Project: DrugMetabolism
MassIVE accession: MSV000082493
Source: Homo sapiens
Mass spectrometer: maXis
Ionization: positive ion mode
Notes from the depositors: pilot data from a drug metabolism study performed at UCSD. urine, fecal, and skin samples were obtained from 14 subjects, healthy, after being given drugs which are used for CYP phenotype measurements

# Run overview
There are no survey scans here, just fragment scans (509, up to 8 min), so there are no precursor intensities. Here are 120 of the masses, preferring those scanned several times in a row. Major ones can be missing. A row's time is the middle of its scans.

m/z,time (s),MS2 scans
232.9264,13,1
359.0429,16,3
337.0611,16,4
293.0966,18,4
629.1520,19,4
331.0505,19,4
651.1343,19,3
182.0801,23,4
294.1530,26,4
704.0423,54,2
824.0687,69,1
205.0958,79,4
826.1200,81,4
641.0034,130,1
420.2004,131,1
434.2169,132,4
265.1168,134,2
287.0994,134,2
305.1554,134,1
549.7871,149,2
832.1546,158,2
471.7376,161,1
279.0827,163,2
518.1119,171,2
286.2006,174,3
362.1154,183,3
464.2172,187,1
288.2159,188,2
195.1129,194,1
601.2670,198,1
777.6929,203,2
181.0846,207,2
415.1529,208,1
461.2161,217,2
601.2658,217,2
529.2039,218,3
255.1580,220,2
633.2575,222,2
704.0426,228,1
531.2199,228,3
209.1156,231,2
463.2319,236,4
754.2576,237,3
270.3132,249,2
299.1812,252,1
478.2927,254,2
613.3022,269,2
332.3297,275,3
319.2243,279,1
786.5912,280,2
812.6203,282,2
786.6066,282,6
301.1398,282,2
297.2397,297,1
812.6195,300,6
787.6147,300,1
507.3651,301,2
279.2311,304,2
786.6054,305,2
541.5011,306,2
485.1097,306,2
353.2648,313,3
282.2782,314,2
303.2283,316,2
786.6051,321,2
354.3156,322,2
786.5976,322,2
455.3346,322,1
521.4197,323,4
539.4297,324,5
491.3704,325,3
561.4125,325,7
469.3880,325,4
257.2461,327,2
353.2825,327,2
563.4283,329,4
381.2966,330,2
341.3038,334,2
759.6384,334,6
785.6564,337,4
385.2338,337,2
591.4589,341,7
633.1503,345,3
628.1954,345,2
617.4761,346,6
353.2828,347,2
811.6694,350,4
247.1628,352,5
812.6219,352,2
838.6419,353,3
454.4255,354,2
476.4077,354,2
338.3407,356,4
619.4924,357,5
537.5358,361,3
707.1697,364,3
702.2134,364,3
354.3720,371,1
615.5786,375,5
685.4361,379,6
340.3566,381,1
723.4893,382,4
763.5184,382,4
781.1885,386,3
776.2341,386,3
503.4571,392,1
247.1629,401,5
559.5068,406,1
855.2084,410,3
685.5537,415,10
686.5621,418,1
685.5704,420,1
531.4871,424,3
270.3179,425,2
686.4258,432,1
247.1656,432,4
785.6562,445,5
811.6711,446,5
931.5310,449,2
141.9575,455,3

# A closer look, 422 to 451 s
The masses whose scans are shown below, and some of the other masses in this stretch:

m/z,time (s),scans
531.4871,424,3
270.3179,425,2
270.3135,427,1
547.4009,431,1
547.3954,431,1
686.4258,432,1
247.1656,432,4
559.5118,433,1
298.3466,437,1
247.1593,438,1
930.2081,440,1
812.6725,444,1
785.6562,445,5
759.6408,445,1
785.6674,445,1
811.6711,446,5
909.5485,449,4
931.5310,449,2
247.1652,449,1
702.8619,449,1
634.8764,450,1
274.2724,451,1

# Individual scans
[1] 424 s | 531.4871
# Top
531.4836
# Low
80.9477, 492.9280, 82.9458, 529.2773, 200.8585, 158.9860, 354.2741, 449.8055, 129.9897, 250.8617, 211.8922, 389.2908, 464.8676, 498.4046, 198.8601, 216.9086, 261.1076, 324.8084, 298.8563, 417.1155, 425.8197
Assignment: The ion is C32H64N2NaO2+. Another ion of the same compound would help confirm this.

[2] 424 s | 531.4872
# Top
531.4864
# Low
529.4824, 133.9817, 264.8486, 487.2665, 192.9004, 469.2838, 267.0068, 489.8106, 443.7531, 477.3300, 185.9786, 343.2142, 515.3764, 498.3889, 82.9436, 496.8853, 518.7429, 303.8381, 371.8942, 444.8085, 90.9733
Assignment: The ion is C32H64N2NaO2+. Another ion of the same compound would help confirm this.

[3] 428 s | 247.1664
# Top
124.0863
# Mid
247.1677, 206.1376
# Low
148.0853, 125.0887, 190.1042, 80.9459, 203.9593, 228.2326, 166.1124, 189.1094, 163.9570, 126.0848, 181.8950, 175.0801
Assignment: Tentative composition C12H19N6+. This scan alone may not settle the call. (p = 0.90).
Peak assignments: 124.0863 C6H10N3+; 148.0853 C8H10N3+ (loss of C4H9N3); 206.1376 C10H16N5+ (loss of C2H3N); 247.1677 C12H19N6+ precursor

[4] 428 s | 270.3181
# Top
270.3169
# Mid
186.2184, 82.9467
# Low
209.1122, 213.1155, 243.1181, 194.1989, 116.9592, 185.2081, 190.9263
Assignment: Tentative composition C18H40N+. This scan alone may not settle the call.

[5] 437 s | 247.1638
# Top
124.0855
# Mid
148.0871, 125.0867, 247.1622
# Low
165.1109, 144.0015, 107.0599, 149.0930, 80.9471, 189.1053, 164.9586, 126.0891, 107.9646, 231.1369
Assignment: Tentative composition C12H19N6+. (p = 0.74).
Peak assignments: 107.0599 C6H7N2+; 124.0855 C6H10N3+; 148.0871 C8H10N3+ (loss of C4H9N3)

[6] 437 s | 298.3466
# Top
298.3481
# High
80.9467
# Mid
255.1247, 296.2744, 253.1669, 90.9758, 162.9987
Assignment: Tentative composition C20H44N+.

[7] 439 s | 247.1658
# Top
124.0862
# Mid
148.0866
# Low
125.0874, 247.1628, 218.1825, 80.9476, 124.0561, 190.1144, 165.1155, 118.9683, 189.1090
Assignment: Tentative composition C12H19N6+. This scan alone may not settle the call. (p = 0.90).
Peak assignments: 124.0862 C6H10N3+; 148.0866 C8H10N3+ (loss of C4H9N3); 247.1628 C12H19N6+ precursor

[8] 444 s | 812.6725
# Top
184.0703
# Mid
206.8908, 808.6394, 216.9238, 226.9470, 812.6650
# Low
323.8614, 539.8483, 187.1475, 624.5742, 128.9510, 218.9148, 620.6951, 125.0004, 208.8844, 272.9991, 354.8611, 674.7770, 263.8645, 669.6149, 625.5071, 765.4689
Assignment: Tentative composition C47H92N2O6P+. What was isolated is the M+1 isotope of that ion.

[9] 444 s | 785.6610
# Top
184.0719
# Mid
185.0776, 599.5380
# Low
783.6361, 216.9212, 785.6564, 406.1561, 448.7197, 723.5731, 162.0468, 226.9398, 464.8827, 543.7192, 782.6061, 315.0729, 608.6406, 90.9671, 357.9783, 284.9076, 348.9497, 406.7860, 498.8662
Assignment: Likely formula C45H89N2O6P ([M+H]+, ion C45H90N2O6P+). This scan alone may not settle the call. (p = 0.73).
Peak assignments: 184.0719 C5H15NO4P+; 723.5731 C42H80N2O5P+; 785.6564 C45H90N2O6P+ precursor

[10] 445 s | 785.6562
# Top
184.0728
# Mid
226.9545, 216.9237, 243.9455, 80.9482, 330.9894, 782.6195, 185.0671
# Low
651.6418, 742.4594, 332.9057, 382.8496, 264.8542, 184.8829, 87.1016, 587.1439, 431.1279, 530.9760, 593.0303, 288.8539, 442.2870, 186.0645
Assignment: Level 3: SM 40:2;O2 | C45H89N2O6P | [M+H]+.
Peak assignments: 184.0728 C5H15NO4P+; 185.0671 C4H14N2O4P+

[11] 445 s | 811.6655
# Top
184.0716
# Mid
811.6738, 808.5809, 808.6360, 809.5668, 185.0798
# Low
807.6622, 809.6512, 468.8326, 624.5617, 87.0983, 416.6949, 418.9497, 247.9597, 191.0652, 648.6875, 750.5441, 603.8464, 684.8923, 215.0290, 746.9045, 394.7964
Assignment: Likely formula C47H91N2O6P ([M+H]+, ion C47H92N2O6P+). (p = 0.75). Class: Sphingolipids.
Peak assignments: 184.0716 C5H15NO4P+; 811.6738 C47H92N2O6P+ precursor

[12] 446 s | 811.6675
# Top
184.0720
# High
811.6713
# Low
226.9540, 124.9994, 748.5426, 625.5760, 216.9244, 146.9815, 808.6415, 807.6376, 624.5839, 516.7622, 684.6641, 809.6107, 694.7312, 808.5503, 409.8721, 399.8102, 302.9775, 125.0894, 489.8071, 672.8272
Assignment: Probably SM 42:3;O2, C47H91N2O6P, as [M+H]+. (p = 0.79).
Peak assignments: 124.9994 C2H6O4P+; 184.0720 C5H15NO4P+; 684.6641 C46H86NO2+; 811.6713 C47H92N2O6P+ precursor

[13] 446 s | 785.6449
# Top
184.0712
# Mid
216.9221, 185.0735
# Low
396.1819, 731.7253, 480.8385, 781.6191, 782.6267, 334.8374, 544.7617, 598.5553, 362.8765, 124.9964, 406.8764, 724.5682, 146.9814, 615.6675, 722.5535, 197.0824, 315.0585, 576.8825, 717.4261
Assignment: Probably SM 40:2;O2, C45H89N2O6P, as [M+H]+. (p = 0.75).
Peak assignments: 124.9964 C4HN2O3+; 184.0712 C5H15NO4P+

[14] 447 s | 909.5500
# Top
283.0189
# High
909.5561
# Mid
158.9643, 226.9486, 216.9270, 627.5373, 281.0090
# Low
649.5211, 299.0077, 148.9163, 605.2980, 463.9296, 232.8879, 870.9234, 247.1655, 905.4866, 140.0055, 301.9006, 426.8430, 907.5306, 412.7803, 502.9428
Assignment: Tentative composition C47H83NaO13P+. (p = 0.58).
Peak assignments: 247.1655 C14H24NaO2+; 605.2980 C27H51NaO11P+

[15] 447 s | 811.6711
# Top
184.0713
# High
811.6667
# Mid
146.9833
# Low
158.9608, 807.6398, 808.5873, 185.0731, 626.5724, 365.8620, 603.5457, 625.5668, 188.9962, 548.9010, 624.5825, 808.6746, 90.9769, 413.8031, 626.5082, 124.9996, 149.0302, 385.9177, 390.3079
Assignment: Likely formula C47H91N2O6P ([M+H]+, ion C47H92N2O6P+). (p = 0.80). Class: Sphingolipids.
Peak assignments: 124.9996 C2H6O4P+; 146.9833 C4H4O4P+; 184.0713 C5H15NO4P+; 625.5668 C39H78O3P+; 811.6667 C47H92N2O6P+ precursor

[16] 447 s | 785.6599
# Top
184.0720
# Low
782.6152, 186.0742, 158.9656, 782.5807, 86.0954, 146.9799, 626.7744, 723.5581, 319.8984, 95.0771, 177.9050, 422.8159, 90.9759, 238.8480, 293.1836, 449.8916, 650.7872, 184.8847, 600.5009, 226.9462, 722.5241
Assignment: A weak lead: SM 40:2;O2, C45H89N2O6P, [M+H]+. This scan alone may not settle the call. (p = 0.69).
Peak assignments: 86.0954 C5H12N+; 184.0720 C5H15NO4P+

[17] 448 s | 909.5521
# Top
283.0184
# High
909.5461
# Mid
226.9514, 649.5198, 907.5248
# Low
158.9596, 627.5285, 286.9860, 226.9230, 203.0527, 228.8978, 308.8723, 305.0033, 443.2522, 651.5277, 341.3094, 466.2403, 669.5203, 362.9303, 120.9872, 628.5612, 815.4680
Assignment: Tentative composition C47H83NaO13P+. (p = 0.58).
Peak assignments: 226.9230 C3O10P+; 909.5461 C47H83NaO13P+ precursor

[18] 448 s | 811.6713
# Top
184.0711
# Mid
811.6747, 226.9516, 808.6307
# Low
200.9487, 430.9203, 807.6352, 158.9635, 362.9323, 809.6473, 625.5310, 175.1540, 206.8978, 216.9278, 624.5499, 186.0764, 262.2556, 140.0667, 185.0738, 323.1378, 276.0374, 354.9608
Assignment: Likely formula C47H91N2O6P ([M+H]+, ion C47H92N2O6P+). (p = 0.83). Class: Sphingolipids.
Peak assignments: 184.0711 C5H15NO4P+; 811.6747 C47H92N2O6P+ precursor

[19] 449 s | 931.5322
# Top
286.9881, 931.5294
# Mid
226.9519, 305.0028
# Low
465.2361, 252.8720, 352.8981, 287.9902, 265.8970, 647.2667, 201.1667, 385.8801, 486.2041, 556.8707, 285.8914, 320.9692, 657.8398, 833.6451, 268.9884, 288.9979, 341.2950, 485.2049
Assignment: Probably PI 40:7, C49H81O13P, as [M+Na]+. This scan alone may not settle the call. (p = 0.70)

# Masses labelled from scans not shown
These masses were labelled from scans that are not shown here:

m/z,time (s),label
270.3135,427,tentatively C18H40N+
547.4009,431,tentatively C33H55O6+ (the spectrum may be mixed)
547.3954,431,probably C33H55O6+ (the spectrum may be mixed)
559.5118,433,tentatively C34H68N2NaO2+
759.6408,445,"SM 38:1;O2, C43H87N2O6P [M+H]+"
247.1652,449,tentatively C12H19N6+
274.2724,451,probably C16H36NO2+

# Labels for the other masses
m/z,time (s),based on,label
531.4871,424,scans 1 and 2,probably C32H64N2NaO2+
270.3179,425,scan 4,tentatively C18H40N+
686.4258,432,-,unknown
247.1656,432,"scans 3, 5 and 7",tentatively C12H19N6+
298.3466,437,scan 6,tentatively C20H44N+
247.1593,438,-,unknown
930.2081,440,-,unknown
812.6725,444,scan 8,perhaps an isotope peak of C47H92N2O6P+
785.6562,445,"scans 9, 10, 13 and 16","SM 40:2;O2, C45H89N2O6P [M+H]+"
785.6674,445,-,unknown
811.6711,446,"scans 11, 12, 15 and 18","likely SM 42:3;O2, C47H91N2O6P [M+H]+"
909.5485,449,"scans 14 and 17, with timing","tentatively C47H83NaO13P+, though it may just be [M+H]+ of the molecule that gives 931.5310 (likely PI 40:7)"
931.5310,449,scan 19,"likely PI 40:7, C49H81O13P [M+Na]+"
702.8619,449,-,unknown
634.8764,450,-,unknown